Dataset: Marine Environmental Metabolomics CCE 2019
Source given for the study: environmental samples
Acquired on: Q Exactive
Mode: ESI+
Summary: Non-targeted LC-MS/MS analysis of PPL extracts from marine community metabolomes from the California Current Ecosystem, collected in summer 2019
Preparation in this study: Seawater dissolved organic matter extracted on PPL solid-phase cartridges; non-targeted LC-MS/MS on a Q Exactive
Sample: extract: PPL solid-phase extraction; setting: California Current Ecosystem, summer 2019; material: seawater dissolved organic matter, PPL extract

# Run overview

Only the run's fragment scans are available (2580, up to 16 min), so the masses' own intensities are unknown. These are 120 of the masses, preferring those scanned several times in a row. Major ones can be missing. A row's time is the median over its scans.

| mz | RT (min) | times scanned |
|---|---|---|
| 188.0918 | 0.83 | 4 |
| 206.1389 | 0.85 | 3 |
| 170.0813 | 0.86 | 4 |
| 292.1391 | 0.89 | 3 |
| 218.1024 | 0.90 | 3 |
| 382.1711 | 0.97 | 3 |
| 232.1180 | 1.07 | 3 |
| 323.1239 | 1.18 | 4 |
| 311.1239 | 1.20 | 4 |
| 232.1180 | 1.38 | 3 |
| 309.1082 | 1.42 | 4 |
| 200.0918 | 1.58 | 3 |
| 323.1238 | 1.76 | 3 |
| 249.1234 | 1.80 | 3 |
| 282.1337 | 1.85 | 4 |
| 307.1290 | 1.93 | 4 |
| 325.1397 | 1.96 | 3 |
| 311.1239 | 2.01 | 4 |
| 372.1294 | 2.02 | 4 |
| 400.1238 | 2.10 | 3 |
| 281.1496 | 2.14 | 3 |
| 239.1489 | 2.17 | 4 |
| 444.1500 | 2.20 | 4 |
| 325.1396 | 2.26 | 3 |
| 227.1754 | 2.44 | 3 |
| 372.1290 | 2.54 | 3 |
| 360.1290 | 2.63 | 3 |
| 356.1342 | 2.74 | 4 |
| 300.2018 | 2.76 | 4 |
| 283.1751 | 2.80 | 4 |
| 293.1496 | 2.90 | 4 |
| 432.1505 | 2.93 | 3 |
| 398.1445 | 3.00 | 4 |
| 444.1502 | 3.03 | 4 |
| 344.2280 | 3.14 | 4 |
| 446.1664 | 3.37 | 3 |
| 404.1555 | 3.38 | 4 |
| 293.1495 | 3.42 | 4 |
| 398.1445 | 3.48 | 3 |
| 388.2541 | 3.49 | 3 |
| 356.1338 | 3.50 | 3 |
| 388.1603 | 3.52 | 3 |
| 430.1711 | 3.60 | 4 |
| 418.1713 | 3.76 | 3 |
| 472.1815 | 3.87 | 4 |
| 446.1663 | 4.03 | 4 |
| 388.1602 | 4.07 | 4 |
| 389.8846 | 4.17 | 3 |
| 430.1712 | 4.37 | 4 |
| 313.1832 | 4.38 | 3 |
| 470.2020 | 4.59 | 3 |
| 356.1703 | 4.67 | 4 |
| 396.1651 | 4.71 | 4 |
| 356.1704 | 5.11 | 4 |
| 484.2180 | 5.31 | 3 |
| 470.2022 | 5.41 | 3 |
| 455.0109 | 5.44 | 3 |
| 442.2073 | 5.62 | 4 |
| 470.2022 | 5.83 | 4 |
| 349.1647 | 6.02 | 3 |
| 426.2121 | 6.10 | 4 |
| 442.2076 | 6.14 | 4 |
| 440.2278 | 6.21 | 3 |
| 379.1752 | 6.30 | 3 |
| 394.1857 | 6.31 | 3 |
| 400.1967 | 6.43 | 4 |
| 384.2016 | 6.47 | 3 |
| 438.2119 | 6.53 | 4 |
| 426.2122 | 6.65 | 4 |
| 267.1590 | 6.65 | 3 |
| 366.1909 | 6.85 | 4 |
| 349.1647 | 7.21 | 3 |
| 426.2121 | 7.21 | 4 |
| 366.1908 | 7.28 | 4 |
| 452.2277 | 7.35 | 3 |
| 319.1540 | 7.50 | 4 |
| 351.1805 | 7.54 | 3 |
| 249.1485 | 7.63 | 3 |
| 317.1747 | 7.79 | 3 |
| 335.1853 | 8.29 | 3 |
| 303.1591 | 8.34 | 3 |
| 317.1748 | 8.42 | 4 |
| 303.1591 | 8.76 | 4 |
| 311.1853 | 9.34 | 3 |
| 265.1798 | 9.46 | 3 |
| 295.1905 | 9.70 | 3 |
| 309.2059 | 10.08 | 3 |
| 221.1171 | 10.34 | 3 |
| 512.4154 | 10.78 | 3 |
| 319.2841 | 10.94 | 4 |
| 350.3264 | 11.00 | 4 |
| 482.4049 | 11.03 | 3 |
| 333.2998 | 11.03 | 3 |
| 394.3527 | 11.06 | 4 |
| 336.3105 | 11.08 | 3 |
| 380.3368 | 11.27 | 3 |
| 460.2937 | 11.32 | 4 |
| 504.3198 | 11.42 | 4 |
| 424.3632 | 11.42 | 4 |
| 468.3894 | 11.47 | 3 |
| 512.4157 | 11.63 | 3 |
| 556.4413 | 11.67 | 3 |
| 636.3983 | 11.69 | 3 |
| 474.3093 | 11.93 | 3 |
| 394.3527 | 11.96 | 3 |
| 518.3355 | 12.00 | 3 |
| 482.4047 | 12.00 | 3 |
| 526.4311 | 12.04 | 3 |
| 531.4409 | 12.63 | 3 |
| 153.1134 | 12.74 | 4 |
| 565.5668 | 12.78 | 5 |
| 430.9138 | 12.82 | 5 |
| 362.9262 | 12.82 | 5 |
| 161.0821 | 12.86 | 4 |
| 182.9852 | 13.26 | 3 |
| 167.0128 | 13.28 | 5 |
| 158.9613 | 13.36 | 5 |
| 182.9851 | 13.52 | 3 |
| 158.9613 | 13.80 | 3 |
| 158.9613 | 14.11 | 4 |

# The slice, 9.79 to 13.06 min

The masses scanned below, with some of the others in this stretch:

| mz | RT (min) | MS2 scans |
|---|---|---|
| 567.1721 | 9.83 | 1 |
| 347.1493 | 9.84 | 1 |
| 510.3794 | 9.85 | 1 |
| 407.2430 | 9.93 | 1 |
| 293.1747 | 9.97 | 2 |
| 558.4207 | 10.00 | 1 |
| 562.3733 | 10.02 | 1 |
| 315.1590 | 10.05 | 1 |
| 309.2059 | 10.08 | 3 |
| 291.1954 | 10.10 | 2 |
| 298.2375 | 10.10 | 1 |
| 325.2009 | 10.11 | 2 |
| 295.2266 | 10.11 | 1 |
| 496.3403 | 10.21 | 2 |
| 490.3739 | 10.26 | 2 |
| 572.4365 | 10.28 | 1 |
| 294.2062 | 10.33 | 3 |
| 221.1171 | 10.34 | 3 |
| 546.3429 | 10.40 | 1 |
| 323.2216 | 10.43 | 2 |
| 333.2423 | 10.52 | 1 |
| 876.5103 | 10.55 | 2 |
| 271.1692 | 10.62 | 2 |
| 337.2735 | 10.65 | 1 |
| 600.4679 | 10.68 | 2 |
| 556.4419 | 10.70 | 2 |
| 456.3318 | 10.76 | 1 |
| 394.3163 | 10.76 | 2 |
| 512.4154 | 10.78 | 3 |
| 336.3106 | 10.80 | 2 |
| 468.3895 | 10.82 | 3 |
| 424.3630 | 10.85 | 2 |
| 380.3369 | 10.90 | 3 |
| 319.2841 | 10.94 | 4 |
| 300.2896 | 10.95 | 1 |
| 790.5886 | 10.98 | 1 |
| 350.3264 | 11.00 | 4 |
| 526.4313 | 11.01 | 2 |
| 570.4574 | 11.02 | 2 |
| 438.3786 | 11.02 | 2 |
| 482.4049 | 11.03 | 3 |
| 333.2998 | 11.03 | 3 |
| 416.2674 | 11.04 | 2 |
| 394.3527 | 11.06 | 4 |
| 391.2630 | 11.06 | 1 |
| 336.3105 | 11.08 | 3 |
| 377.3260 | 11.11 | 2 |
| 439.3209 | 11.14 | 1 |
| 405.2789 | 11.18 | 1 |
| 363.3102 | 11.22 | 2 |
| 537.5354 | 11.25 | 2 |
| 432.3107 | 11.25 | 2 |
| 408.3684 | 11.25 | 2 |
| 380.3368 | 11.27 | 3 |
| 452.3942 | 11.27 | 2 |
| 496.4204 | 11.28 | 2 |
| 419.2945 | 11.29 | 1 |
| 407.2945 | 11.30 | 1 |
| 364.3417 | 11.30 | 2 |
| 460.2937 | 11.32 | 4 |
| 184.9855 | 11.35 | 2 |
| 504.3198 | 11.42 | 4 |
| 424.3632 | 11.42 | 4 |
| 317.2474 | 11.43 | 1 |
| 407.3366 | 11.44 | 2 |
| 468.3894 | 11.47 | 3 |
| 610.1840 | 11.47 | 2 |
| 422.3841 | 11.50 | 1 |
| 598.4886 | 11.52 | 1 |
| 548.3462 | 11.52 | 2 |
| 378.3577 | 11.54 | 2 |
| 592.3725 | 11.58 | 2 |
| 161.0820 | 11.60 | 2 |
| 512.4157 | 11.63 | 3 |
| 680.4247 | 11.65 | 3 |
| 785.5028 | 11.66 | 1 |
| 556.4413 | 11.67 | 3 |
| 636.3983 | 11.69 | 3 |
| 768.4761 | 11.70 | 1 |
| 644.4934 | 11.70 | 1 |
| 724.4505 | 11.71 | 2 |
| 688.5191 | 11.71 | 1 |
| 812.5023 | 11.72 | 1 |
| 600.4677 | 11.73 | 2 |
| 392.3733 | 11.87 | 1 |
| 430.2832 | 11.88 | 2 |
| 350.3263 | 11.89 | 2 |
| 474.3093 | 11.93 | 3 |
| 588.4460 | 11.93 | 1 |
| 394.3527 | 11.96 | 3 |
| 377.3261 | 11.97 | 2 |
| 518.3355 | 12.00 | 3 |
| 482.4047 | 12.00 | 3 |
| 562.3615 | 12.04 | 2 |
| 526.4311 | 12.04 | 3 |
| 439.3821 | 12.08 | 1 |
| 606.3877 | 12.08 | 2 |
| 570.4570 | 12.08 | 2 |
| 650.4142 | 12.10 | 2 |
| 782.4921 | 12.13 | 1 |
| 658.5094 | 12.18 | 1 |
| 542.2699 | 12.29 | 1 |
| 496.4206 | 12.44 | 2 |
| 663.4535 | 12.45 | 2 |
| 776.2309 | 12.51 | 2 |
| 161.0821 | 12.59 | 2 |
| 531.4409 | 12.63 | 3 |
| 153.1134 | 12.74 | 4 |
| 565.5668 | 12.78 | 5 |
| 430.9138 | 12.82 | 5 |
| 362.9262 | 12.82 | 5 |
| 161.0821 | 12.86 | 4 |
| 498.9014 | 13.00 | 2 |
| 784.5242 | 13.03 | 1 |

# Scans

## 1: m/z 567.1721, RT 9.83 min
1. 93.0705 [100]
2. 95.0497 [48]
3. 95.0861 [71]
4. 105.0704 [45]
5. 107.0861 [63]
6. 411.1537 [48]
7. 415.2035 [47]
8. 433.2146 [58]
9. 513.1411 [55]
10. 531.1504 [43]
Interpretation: Precursor loses 3 H2O to 513.1411. Low-mass fragments fit 107.0861 C8H11+, 105.0704 C8H9+, 95.0861 C7H11+, 95.0497 C6H7O+, 93.0705 C7H9+.

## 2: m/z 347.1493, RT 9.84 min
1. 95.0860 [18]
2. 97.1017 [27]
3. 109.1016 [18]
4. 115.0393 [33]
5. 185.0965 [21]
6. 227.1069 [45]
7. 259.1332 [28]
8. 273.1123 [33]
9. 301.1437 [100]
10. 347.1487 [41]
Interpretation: Likely formula C19H22O6 ([M+H]+, ion C19H23O6+).
Fragment ions: 347.1487 C19H23O6+ precursor | 301.1437 C18H21O4+ loss of CH2O2 | 273.1123 C16H17O4+ loss of C3H6O2 | 259.1332 C16H19O3+ loss of C3H4O3 | 227.1069 C15H15O2+ | 185.0965 C13H13O+ | 115.0393 C5H7O3+ | 109.1016 C8H13+ | 97.1017 C7H13+ | 95.0860 C7H11+

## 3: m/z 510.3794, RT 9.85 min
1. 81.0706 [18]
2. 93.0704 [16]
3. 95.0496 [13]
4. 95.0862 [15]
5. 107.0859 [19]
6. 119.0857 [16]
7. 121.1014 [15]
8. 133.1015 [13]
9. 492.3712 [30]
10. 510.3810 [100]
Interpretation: Level 4: C29H51NO6 | [M+H]+.
Fragment ions: 510.3810 C29H52NO6+ precursor | 492.3712 C29H50NO5+ loss of H2O | 121.1014 C9H13+ | 119.0857 C9H11+ | 107.0859 C8H11+ | 95.0862 C7H11+ | 95.0496 C6H7O+ | 93.0704 C7H9+ | 81.0706 C6H9+

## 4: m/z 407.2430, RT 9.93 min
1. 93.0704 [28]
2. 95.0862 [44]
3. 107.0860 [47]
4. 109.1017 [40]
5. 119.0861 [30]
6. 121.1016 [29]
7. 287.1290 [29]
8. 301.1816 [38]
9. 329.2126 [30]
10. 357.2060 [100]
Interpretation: Likely formula C23H34O6 ([M+H]+, ion C23H35O6+).
Fragment ions: 357.2060 C22H29O4+ | 329.2126 C21H29O3+ loss of C2H6O3 | 301.1816 C19H25O3+ | 121.1016 C9H13+ | 119.0861 C9H11+ | 109.1017 C8H13+ | 107.0860 C8H11+ | 95.0862 C7H11+ | 93.0704 C7H9+

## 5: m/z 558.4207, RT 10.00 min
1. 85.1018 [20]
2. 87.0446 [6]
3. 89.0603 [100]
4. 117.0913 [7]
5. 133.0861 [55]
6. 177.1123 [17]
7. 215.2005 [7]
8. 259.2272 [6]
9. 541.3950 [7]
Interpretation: Level 3: related to the [M+NH4]+ ion of Polidocanol, CCCCCCCCCCCCOCCOCCOCCOCCOCCOCCOCCOCCOCCO, with -C3H6 (-42.0470 Da). (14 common, 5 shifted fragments) That gives C27H56O10 ([M+NH4]+). Treat the relationship as a lead only.
Fragment ions: 541.3950 C27H57O10+ loss of NH3 | 259.2272 C15H31O3+ | 215.2005 C13H27O2+ | 177.1123 C8H17O4+ | 117.0913 C6H13O2+ | 89.0603 C4H9O2+ | 87.0446 C4H7O2+ | 85.1018 C6H13+

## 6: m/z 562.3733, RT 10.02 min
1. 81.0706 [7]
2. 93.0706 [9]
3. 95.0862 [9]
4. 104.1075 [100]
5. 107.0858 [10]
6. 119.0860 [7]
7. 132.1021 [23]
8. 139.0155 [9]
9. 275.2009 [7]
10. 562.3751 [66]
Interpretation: The ion is C32H52NO7+.
Fragment ions: 562.3751 C32H52NO7+ precursor | 275.2009 C18H27O2+ | 132.1021 C6H14NO2+ | 119.0860 C9H11+ | 107.0858 C8H11+ | 104.1075 C5H14NO+ | 95.0862 C7H11+ | 93.0706 C7H9+ | 81.0706 C6H9+

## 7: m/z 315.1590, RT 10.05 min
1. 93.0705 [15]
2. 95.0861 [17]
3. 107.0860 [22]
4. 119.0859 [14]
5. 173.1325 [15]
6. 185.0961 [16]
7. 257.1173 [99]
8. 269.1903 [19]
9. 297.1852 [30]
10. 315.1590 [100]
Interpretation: The ion is C19H23O4+.
Fragment ions: 315.1590 C19H23O4+ precursor | 257.1173 C16H17O3+ loss of C3H6O | 185.0961 C13H13O+ | 173.1325 C13H17+ | 119.0859 C9H11+ | 107.0860 C8H11+ | 95.0861 C7H11+ | 93.0705 C7H9+

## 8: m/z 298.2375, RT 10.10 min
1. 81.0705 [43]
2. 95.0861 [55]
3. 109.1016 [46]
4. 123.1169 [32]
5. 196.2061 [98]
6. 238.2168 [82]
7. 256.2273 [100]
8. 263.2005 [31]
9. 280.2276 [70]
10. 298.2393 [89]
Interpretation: The ion is C17H32NO3+.
Fragment ions: 298.2393 C17H32NO3+ precursor | 280.2276 C17H30NO2+ loss of H2O | 263.2005 C17H27O2+ loss of H2O + NH3 | 256.2273 C15H30NO2+ loss of C2H2O | 238.2168 C15H28NO+ loss of C2H4O2 | 196.2061 C13H26N+ | 123.1169 C9H15+ | 109.1016 C8H13+ | 95.0861 C7H11+ | 81.0705 C6H9+

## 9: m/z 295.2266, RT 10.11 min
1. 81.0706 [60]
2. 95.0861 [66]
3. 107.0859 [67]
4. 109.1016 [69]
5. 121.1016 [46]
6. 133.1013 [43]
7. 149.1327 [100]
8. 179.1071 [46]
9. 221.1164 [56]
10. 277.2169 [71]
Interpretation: Level 3: related to FA 18:4, with +H2O (+18.0106 Da). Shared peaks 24, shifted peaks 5. That gives C18H31O3+. Treat the relationship as a lead only.
Fragment ions: 277.2169 C18H29O2+ loss of H2O | 179.1071 C11H15O2+ | 149.1327 C11H17+ | 121.1016 C9H13+ | 109.1016 C8H13+ | 107.0859 C8H11+ | 95.0861 C7H11+ | 81.0706 C6H9+

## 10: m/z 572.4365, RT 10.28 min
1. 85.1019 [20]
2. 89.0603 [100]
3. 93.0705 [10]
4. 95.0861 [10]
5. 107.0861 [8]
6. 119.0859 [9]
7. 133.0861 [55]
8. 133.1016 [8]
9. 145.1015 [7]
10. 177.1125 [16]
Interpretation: Likely formula C28H58O10 ([M+NH4]+, ion C28H62NO10+). Likely class: Organooxygen compounds.
Possible structures for C28H58O10 [M+NH4]+ (probability): CCCCCCCCCCOCCOCCOCCOCCOCCOCCOCCOCCOCCO 46% | CC(C)CCCCCCCOCCOCCOCCOCCOCCOCCOCCOCCOCCO 5% | other 49%
Fragment ions: 177.1125 C8H17O4+ | 119.0859 C9H11+ | 107.0861 C8H11+ | 95.0861 C7H11+ | 93.0705 C7H9+ | 89.0603 C4H9O2+ | 85.1019 C6H13+

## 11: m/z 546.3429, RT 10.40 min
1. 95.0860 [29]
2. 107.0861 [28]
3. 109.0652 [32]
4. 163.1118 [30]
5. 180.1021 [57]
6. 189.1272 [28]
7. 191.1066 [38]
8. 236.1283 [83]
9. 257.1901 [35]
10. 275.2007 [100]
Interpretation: The ion is C31H48NO7+.
Fragment ions: 275.2007 C18H27O2+ | 257.1901 C18H25O+ | 236.1283 C13H18NO3+ | 191.1066 C12H15O2+ | 189.1272 C13H17O+ | 180.1021 C10H14NO2+ | 163.1118 C11H15O+ | 109.0652 C7H9O+ | 107.0861 C8H11+ | 95.0860 C7H11+

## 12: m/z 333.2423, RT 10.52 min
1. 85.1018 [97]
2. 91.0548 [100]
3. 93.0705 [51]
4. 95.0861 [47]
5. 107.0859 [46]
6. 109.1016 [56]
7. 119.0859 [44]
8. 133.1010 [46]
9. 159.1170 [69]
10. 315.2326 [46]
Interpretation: Likely formula C21H32O3 ([M+H]+, ion C21H33O3+).
Fragment ions: 315.2326 C21H31O2+ loss of H2O | 159.1170 C12H15+ | 119.0859 C9H11+ | 109.1016 C8H13+ | 107.0859 C8H11+ | 95.0861 C7H11+ | 93.0705 C7H9+ | 91.0548 C7H7+ | 85.1018 C6H13+

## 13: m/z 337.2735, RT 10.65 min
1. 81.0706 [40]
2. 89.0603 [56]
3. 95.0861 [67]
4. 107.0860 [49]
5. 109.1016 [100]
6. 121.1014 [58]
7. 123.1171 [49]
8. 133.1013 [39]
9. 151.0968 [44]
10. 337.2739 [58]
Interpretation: The ion is C21H37O3+.
Fragment ions: 337.2739 C21H37O3+ precursor | 123.1171 C9H15+ | 121.1014 C9H13+ | 109.1016 C8H13+ | 107.0860 C8H11+ | 95.0861 C7H11+ | 81.0706 C6H9+

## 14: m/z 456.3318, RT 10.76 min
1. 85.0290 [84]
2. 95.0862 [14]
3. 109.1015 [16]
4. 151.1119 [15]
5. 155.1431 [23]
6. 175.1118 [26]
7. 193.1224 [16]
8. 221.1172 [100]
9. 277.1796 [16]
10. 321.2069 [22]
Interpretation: Best ion formula, uncertain: C25H46NO6+.
Fragment ions: 221.1172 C13H17O3+ | 193.1224 C12H17O2+ | 175.1118 C12H15O+ | 155.1431 C10H19O+ | 151.1119 C10H15O+ | 109.1015 C8H13+ | 95.0862 C7H11+ | 85.0290 C4H5O2+

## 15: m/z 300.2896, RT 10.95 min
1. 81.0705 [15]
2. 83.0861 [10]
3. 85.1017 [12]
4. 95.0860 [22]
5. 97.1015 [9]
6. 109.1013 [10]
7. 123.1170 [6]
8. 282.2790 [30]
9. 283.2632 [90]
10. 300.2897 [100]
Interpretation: The ion is C18H38NO2+. Likely class: Organonitrogen compounds.
Fragment ions: 300.2897 C18H38NO2+ precursor | 283.2632 C18H35O2+ loss of NH3 | 123.1170 C9H15+ | 109.1013 C8H13+ | 97.1015 C7H13+ | 95.0860 C7H11+ | 85.1017 C6H13+ | 83.0861 C6H11+ | 81.0705 C6H9+

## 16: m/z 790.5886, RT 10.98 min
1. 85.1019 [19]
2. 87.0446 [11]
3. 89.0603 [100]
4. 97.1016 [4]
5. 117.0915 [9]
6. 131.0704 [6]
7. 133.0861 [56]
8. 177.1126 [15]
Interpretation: Likely formula C39H80O14 ([M+NH4]+, ion C39H84NO14+).
Possible structures for C39H80O14 [M+NH4]+ (probability): CCCCCCCCCCCCCOCCOCCOCCOCCOCCOCCOCCOCCOCCOCCOCCOCCOCCO 45% | CC(C)CCCCCCCCCCOCCOCCOCCOCCOCCOCCOCCOCCOCCOCCOCCOCCOCCO 5% | other 50%
Fragment ions: 177.1126 C8H17O4+ | 131.0704 C6H11O3+ | 117.0915 C6H13O2+ | 97.1016 C7H13+ | 89.0603 C4H9O2+ | 87.0446 C4H7O2+ | 85.1019 C6H13+

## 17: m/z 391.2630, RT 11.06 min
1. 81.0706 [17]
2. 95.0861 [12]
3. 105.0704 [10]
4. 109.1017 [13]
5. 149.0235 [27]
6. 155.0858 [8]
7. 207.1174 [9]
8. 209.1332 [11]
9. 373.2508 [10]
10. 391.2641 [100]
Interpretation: Ranked ion formulas (unconfirmed): C19H39N2O4S+, score 0.12. Low-mass fragments fit 155.0858 C12H11+, 109.1017 C8H13+, 105.0704 C8H9+, 95.0861 C7H11+, 81.0706 C6H9+.

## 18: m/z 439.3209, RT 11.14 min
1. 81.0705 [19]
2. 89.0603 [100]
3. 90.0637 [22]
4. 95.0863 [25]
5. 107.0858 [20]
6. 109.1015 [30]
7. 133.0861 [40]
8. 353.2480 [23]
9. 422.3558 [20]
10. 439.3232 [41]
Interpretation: Best ion formula, uncertain: C29H43O3+.
Fragment ions: 439.3232 C29H43O3+ precursor | 353.2480 C24H33O2+ loss of C5H10O | 109.1015 C8H13+ | 107.0858 C8H11+ | 95.0863 C7H11+ | 81.0705 C6H9+

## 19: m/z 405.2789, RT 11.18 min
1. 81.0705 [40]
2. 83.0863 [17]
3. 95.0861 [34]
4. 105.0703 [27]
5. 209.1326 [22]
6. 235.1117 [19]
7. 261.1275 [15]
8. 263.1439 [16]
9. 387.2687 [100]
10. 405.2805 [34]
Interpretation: The ion is C28H37O2+.
Fragment ions: 405.2805 C28H37O2+ precursor | 387.2687 C28H35O+ loss of H2O | 263.1439 C19H19O+ | 261.1275 C19H17O+ | 235.1117 C17H15O+ | 209.1326 C16H17+ | 105.0703 C8H9+ | 95.0861 C7H11+ | 83.0863 C6H11+ | 81.0705 C6H9+

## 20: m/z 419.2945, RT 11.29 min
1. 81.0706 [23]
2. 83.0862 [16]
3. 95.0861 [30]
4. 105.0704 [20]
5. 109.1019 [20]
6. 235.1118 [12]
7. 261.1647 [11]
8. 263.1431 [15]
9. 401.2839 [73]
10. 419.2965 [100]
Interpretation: The ion is C29H39O2+.
Fragment ions: 419.2965 C29H39O2+ precursor | 401.2839 C29H37O+ loss of H2O | 263.1431 C19H19O+ | 261.1647 C20H21+ | 235.1118 C17H15O+ | 109.1019 C8H13+ | 105.0704 C8H9+ | 95.0861 C7H11+ | 83.0862 C6H11+ | 81.0706 C6H9+

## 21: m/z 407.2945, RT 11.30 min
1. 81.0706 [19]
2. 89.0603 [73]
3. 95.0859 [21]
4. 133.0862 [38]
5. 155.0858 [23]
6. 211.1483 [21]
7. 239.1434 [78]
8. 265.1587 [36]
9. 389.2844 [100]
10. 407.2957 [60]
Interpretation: Best ion formula, uncertain: C28H39O2+.
Fragment ions: 407.2957 C28H39O2+ precursor | 389.2844 C28H37O+ loss of H2O | 265.1587 C19H21O+ | 239.1434 C17H19O+ | 211.1483 C16H19+ | 155.0858 C12H11+ | 95.0859 C7H11+ | 81.0706 C6H9+

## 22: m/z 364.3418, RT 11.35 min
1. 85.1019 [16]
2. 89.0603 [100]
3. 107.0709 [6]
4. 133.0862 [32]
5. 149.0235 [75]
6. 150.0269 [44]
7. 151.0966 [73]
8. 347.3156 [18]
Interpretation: Likely formula C20H42O4 ([M+NH4]+, ion C20H46NO4+). Likely class: Organooxygen compounds.
Possible structures for C20H42O4 [M+NH4]+ (probability): 2-[2-(2-tetradecoxyethoxy)ethoxy]ethanol, CCCCCCCCCCCCCCOCCOCCOCCO 30% | other 70%
Fragment ions: 347.3156 C20H43O4+ loss of NH3 | 151.0966 C6H15O4+ | 107.0709 C4H11O3+ | 85.1019 C6H13+

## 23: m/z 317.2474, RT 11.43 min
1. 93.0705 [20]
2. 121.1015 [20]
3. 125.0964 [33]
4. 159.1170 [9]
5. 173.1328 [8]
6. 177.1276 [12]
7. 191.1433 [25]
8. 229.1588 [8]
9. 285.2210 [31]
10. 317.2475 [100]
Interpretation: Likely formula C21H32O2 ([M+H]+, ion C21H33O2+).
Fragment ions: 317.2475 C21H33O2+ precursor | 229.1588 C16H21O+ loss of C5H12O | 191.1433 C13H19O+ | 177.1276 C12H17O+ | 173.1328 C13H17+ | 159.1170 C12H15+ | 125.0964 C8H13O+ | 121.1015 C9H13+ | 93.0705 C7H9+

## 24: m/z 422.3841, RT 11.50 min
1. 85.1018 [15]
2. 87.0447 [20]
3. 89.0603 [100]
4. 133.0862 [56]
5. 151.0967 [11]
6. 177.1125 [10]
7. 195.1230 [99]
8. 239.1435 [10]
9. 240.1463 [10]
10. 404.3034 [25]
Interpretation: Likely formula C23H48O5 ([M+NH4]+, ion C23H52NO5+).
Possible structures for C23H48O5 [M+NH4]+ (probability): 2-[2-[2-(2-pentadecoxyethoxy)ethoxy]ethoxy]ethanol, CCCCCCCCCCCCCCCOCCOCCOCCOCCO 52% | other 48%
Fragment ions: 195.1230 C8H19O5+ | 151.0967 C6H15O4+ | 87.0447 C4H7O2+ | 85.1018 C6H13+

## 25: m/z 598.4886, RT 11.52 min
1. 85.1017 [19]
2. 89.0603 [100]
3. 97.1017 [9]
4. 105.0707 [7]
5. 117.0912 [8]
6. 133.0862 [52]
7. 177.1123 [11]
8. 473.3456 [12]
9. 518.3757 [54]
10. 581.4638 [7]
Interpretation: Likely formula C31H64O9 ([M+NH4]+, ion C31H68NO9+).
Possible structures for C31H64O9 [M+NH4]+ (probability): CCCCCCCCCCCCCCCOCCOCCOCCOCCOCCOCCOCCOCCO 34% | CC(C)CCCC(C)CCCC(C)CCOCCOCCOCCOCCOCCOCCOCCOCCO 3% | other 63%
Fragment ions: 581.4638 C31H65O9+ loss of NH3 | 117.0912 C6H13O2+ | 105.0707 C8H9+ | 97.1017 C7H13+ | 85.1017 C6H13+

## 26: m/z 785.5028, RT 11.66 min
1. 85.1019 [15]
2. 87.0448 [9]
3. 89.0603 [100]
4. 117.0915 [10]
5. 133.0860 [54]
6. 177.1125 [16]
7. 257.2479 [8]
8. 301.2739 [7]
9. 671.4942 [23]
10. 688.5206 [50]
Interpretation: Best ion formula, uncertain: C34H77N2O15S+. Another ion of the same compound would help confirm this.
Fragment ions: 301.2739 C18H37O3+ | 257.2479 C16H33O2+ | 177.1125 C8H17O4+ | 117.0915 C6H13O2+ | 89.0603 C4H9O2+ | 87.0448 C4H7O2+ | 85.1019 C6H13+

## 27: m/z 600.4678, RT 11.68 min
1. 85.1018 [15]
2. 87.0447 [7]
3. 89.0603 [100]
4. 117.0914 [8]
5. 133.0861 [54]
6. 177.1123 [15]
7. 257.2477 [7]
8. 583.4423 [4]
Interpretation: The ion is C30H66NO10+. Likely class: Organooxygen compounds.
Fragment ions: 583.4423 C30H63O10+ loss of NH3 | 257.2477 C16H33O2+ | 177.1123 C8H17O4+ | 117.0914 C6H13O2+ | 89.0603 C4H9O2+ | 87.0447 C4H7O2+ | 85.1018 C6H13+

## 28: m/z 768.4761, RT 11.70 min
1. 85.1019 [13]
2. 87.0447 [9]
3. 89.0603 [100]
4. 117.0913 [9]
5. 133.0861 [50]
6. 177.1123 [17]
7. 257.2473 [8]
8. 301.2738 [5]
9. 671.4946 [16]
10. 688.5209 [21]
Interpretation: Likely formula C34H70O15S ([M+NH4]+, ion C34H74NO15S+).
Possible structures for C34H70O15S [M+NH4]+ (probability): CCCCCCCCCCCCOCCOCCOCCOCCOCCOCCOCCOCCOCCOCCOCCOS(=O)(=O)O 47% | other 53%
Fragment ions: 671.4946 C34H71O12+ loss of H3NO3S | 301.2738 C18H37O3+ | 177.1123 C8H17O4+ | 117.0913 C6H13O2+ | 89.0603 C4H9O2+ | 87.0447 C4H7O2+ | 85.1019 C6H13+

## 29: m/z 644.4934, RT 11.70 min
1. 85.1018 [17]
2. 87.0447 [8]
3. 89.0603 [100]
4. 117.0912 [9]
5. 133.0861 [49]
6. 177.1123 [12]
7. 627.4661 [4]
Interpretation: The ion is C32H70NO11+.
Fragment ions: 177.1123 C8H17O4+ | 117.0912 C6H13O2+ | 89.0603 C4H9O2+ | 87.0447 C4H7O2+ | 85.1018 C6H13+

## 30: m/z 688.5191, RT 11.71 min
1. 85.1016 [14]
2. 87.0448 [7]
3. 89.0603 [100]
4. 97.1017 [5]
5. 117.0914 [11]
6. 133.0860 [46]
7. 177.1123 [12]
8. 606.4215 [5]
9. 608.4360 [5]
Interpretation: Likely formula C34H70O12 ([M+NH4]+, ion C34H74NO12+). Likely class: Organooxygen compounds.
Fragment ions: 177.1123 C8H17O4+ | 117.0914 C6H13O2+ | 97.1017 C7H13+ | 89.0603 C4H9O2+ | 87.0448 C4H7O2+ | 85.1016 C6H13+

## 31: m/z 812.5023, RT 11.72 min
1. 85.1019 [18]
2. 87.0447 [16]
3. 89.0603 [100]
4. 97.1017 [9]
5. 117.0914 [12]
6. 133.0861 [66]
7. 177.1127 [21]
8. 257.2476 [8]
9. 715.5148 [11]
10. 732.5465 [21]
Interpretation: [M+NH4]+ of C36H74O16S; a weak lead is CCCCCCCCCCCCOCCOCCOCCOCCOCCOCCOCCOCCOCCOCCOCCOCCOS(=O)(=O)O or something close to it.
Fragment ions: 257.2476 C16H33O2+ | 177.1127 C8H17O4+ | 117.0914 C6H13O2+ | 97.1017 C7H13+ | 89.0603 C4H9O2+ | 87.0447 C4H7O2+ | 85.1019 C6H13+

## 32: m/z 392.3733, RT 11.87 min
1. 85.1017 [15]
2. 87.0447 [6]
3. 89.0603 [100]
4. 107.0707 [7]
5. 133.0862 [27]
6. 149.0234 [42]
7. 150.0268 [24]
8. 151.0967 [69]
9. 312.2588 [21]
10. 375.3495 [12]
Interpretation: Likely formula C22H46O4 ([M+NH4]+, ion C22H50NO4+).
Possible structures for C22H46O4 [M+NH4]+ (probability): 2-[2-(2-hexadecoxyethoxy)ethoxy]ethanol, CCCCCCCCCCCCCCCCOCCOCCOCCO 52% | 2-[2-[2-(2-hexyldecoxy)ethoxy]ethoxy]ethanol, CCCCCCCCC(CCCCCC)COCCOCCOCCO 4% | CC(C)CCCCCCCCCCCCCOCCOCCOCCO (in silico) 3% | other 41%
Fragment ions: 375.3495 C22H47O4+ loss of NH3 | 151.0967 C6H15O4+ | 107.0707 C4H11O3+ | 87.0447 C4H7O2+ | 85.1017 C6H13+

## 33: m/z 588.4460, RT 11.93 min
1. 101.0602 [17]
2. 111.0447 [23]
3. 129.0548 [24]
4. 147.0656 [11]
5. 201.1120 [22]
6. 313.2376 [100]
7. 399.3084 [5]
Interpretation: Likely formula C32H58O8 ([M+NH4]+, ion C32H62NO8+).
Fragment ions: 313.2376 C18H33O4+ | 201.1120 C10H17O4+ | 147.0656 C6H11O4+ | 129.0548 C6H9O3+ | 111.0447 C6H7O2+ | 101.0602 C5H9O2+

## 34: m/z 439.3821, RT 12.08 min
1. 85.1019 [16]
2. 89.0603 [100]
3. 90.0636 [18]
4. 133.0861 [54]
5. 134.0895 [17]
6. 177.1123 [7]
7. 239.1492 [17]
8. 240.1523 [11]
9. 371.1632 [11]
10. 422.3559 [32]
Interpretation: Likely formula C23H48O6 ([M+NH4]+, ion C23H52NO6+). The selected precursor is its M+1 isotope peak.

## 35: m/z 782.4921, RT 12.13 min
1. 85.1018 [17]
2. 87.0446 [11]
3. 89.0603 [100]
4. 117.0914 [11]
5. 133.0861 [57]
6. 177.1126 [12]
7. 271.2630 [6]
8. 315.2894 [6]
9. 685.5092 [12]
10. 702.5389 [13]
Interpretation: [M+NH4]+ of C35H72O15S; a weak lead is CCCCCCCCCCCCCOCCOCCOCCOCCOCCOCCOCCOCCOCCOCCOCCOS(=O)(=O)O or something close to it.
Fragment ions: 315.2894 C19H39O3+ | 177.1126 C8H17O4+ | 117.0914 C6H13O2+ | 89.0603 C4H9O2+ | 87.0446 C4H7O2+ | 85.1018 C6H13+

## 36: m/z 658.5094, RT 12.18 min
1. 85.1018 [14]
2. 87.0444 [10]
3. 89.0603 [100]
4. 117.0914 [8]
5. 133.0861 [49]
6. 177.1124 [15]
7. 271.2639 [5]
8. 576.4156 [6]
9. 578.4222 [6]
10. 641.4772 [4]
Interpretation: The ion is C33H72NO11+. Likely class: Organooxygen compounds.
Fragment ions: 271.2639 C17H35O2+ | 177.1124 C8H17O4+ | 117.0914 C6H13O2+ | 89.0603 C4H9O2+ | 87.0444 C4H7O2+ | 85.1018 C6H13+

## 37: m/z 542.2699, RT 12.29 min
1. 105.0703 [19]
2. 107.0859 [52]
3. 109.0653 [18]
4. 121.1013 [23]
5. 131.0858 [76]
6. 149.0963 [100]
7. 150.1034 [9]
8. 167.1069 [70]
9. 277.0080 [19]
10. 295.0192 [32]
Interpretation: Low-mass fragments fit 150.1034 C8H12N3+, 149.0963 C10H13O+, 131.0858 C10H11+, 121.1013 C9H13+, 109.0653 C7H9O+, 107.0859 C8H11+, 105.0703 C8H9+.

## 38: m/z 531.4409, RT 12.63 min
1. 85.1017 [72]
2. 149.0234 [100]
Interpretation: The ion is C34H59O4+. Likely class: Benzene and substituted derivatives.
Fragment ions: 149.0234 C8H5O3+ | 85.1017 C6H13+

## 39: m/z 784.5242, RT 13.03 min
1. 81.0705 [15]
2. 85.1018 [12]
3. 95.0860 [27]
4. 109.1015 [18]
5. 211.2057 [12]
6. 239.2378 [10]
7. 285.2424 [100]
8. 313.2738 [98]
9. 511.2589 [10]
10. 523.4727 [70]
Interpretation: Level 3: SQDG 14:0_16:0 | C39H74O12S | [M+NH4]+.
Fragment ions: 523.4727 C33H63O4+ | 511.2589 C23H43O10S+ | 313.2738 C19H37O3+ | 285.2424 C17H33O3+ | 239.2378 C16H31O+ | 211.2057 C14H27O+ | 109.1015 C8H13+ | 95.0860 C7H11+ | 85.1018 C6H13+ | 81.0705 C6H9+

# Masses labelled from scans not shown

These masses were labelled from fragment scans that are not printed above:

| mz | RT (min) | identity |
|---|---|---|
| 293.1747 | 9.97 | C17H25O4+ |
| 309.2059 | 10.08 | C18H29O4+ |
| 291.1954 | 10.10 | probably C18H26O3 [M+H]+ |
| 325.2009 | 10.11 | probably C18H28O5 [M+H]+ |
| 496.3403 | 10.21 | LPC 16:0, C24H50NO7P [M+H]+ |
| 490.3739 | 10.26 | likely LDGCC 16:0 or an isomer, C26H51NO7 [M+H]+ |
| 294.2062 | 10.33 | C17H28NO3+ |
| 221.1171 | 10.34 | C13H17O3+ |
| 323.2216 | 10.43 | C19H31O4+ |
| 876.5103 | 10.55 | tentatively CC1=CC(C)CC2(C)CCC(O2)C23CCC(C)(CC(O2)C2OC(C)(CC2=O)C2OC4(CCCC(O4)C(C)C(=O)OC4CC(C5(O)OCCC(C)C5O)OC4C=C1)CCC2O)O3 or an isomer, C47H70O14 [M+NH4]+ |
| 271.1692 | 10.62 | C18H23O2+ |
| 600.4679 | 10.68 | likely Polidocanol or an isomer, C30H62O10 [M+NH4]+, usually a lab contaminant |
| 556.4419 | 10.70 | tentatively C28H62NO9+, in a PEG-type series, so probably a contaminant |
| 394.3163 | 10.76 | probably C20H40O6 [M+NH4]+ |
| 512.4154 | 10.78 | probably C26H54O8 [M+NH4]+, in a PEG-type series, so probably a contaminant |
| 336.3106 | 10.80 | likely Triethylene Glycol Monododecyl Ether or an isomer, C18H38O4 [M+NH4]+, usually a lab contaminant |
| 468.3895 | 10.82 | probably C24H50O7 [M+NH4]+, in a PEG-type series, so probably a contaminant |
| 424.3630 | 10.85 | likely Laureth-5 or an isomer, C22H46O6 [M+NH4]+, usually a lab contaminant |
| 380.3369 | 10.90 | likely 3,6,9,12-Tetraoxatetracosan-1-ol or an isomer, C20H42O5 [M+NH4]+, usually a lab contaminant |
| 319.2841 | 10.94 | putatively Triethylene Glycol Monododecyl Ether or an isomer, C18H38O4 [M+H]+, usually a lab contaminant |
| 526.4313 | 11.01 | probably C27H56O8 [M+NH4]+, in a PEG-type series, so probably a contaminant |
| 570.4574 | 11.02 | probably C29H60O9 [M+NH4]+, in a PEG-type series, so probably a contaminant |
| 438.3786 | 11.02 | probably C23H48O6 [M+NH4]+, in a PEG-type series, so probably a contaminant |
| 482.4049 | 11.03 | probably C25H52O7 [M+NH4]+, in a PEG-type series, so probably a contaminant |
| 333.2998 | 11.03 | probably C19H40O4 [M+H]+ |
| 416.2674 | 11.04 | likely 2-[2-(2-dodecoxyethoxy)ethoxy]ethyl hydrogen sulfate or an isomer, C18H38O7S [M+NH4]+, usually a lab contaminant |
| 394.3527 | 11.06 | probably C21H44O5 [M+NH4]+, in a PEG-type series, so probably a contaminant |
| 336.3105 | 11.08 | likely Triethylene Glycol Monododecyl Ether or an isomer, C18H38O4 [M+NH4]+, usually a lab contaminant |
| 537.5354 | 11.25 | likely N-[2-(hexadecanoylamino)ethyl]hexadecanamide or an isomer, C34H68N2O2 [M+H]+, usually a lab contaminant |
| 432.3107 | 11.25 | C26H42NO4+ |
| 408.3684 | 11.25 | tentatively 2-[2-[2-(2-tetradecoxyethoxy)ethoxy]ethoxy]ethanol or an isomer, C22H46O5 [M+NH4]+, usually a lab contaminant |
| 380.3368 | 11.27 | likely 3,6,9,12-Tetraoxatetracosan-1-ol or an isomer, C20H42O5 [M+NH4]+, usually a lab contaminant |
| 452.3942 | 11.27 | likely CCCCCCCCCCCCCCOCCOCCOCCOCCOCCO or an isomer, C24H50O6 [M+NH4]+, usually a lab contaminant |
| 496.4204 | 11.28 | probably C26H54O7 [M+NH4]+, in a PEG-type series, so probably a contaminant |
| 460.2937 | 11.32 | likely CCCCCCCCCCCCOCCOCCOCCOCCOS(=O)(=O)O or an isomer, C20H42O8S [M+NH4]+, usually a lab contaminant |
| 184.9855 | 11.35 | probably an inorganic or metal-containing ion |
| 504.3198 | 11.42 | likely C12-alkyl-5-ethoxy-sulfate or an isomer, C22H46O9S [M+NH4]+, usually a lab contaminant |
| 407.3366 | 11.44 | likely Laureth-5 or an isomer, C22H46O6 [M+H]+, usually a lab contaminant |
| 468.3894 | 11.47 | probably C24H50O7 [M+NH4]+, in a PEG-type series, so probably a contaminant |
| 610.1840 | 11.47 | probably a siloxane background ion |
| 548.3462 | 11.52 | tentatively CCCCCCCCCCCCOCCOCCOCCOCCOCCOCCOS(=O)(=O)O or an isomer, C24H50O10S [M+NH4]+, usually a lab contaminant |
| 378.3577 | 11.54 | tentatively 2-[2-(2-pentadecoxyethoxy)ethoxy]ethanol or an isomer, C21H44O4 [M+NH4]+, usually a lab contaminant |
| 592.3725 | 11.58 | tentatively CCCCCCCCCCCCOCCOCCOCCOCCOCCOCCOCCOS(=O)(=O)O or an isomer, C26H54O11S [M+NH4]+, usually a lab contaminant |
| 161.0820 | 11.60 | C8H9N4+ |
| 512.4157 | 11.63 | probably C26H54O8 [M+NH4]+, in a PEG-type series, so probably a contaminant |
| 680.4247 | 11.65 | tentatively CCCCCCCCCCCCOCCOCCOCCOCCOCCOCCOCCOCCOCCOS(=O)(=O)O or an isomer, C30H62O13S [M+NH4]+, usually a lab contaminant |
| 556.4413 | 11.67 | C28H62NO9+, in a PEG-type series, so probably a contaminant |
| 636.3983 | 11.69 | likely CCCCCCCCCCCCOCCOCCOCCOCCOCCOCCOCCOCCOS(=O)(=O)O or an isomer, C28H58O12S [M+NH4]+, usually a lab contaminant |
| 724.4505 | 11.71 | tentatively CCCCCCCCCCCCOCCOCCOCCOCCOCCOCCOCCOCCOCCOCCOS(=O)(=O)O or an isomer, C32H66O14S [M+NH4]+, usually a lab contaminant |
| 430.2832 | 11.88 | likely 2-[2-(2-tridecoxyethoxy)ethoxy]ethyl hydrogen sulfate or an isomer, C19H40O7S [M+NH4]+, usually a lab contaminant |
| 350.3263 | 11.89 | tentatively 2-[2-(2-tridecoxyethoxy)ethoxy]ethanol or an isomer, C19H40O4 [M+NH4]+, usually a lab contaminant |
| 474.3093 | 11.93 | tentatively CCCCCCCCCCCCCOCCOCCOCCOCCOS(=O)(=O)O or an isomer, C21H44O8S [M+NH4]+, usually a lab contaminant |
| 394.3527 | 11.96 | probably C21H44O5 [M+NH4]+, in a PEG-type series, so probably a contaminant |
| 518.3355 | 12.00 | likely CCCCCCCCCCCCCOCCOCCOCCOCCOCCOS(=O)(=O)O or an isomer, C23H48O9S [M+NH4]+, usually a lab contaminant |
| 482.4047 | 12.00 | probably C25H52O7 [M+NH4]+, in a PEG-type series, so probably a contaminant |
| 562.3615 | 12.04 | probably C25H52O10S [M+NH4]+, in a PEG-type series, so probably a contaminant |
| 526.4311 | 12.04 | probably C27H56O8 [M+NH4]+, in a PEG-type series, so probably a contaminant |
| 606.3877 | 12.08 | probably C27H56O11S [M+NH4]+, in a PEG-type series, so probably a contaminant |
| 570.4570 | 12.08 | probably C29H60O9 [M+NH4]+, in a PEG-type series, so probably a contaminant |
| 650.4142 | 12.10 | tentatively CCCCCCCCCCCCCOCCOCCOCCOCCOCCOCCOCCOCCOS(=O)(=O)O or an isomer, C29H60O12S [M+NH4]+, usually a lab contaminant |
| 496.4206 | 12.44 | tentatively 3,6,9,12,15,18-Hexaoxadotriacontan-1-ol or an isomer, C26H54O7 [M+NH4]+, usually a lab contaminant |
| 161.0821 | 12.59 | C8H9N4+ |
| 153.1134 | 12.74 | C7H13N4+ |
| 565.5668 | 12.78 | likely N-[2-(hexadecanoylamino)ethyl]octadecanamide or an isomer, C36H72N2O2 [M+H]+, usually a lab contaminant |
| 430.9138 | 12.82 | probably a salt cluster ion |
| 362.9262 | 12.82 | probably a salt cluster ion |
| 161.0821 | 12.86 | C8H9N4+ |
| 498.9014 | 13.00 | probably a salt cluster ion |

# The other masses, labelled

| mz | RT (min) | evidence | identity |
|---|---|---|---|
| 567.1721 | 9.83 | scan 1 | unlabelled |
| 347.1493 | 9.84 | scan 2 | probably C19H22O6 [M+H]+ |
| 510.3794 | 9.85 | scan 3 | probably C29H51NO6 [M+H]+ |
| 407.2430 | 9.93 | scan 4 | probably C23H34O6 [M+H]+ |
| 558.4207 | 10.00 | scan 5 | probably C27H56O10 [M+NH4]+ |
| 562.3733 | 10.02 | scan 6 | C32H52NO7+ |
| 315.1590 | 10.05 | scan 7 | C19H23O4+ |
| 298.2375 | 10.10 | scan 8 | C17H32NO3+ |
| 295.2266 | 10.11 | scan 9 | C18H31O3+ |
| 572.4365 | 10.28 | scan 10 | probably C28H58O10 [M+NH4]+ |
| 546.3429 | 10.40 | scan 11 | C31H48NO7+ |
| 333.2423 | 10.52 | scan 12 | probably C21H32O3 [M+H]+ |
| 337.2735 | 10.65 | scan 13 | C21H37O3+ |
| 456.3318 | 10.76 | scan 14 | tentatively C25H46NO6+ |
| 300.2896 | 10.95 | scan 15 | C18H38NO2+ |
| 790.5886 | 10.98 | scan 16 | probably C39H80O14 [M+NH4]+ |
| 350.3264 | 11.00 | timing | probably [M+NH4]+ of the molecule that gives 333.2998 (C19H40O4) |
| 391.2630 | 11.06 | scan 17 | unlabelled |
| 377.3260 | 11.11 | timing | probably [M+H]+ of the molecule that gives 394.3527 (C21H44O5), in a PEG-type series, so probably a contaminant |
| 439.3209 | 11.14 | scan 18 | tentatively C29H43O3+ |
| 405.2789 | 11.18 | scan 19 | C28H37O2+ |
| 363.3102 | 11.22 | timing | probably [M+H]+ of the molecule that gives 380.3368 (likely 3,6,9,12-Tetraoxatetracosan-1-ol or an isomer), usually a lab contaminant |
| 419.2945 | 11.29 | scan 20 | C29H39O2+ |
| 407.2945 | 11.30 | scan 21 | tentatively C28H39O2+ |
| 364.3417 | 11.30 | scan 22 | probably C20H42O4 [M+NH4]+, in a PEG-type series, so probably a contaminant |
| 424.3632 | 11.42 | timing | probably [M+NH4]+ of the molecule that gives 407.3366 (likely Laureth-5 or an isomer), usually a lab contaminant |
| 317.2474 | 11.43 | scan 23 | probably C21H32O2 [M+H]+ |
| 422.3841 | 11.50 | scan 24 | probably C23H48O5 [M+NH4]+, in a PEG-type series, so probably a contaminant |
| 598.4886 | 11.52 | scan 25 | probably C31H64O9 [M+NH4]+, in a PEG-type series, so probably a contaminant |
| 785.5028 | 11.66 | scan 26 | tentatively C34H77N2O15S+ |
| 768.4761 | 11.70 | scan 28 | probably C34H70O15S [M+NH4]+, in a PEG-type series, so probably a contaminant |
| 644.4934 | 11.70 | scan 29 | C32H70NO11+, in a PEG-type series, so probably a contaminant |
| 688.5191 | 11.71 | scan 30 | probably C34H70O12 [M+NH4]+, in a PEG-type series, so probably a contaminant |
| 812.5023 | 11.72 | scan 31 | tentatively CCCCCCCCCCCCOCCOCCOCCOCCOCCOCCOCCOCCOCCOCCOCCOCCOS(=O)(=O)O or an isomer, C36H74O16S [M+NH4]+, usually a lab contaminant |
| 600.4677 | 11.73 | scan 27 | C30H66NO10+, in a PEG-type series, so probably a contaminant |
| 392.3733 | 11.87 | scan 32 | probably C22H46O4 [M+NH4]+ |
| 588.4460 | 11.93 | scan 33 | probably C32H58O8 [M+NH4]+ |
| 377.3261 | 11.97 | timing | probably [M+H]+ of the molecule that gives 394.3527 (C21H44O5), in a PEG-type series, so probably a contaminant |
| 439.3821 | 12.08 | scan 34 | perhaps an isotope peak of C23H52NO6+ |
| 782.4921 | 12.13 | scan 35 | tentatively CCCCCCCCCCCCCOCCOCCOCCOCCOCCOCCOCCOCCOCCOCCOCCOS(=O)(=O)O or an isomer, C35H72O15S [M+NH4]+, usually a lab contaminant |
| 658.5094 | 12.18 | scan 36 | C33H72NO11+ |
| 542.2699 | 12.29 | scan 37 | unlabelled |
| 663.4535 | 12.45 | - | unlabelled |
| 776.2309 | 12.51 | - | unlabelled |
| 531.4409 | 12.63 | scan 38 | C34H59O4+ |
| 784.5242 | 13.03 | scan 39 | SQDG 14:0_16:0, C39H74O12S [M+NH4]+ |

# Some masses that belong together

- At 11.03 min, 2 masses probably come from one molecule, C19H40O4: 333.2998 [M+H]+ and 350.3264 [M+NH4]+.
- At 11.06 min, 2 masses probably come from one molecule, C21H44O5, in a PEG-type series, so probably a contaminant: 394.3527 [M+NH4]+ and 377.3260 [M+H]+.
- At 11.27 min, 2 masses probably come from one molecule, likely 3,6,9,12-Tetraoxatetracosan-1-ol or an isomer (C20H42O5), usually a lab contaminant: 380.3368 [M+NH4]+ and 363.3102 [M+H]+.
- At 11.44 min, 2 masses probably come from one molecule, likely Laureth-5 or an isomer (C22H46O6), usually a lab contaminant: 407.3366 [M+H]+ and 424.3632 [M+NH4]+.
- At 11.96 min, 2 masses probably come from one molecule, C21H44O5, in a PEG-type series, so probably a contaminant: 394.3527 [M+NH4]+ and 377.3261 [M+H]+.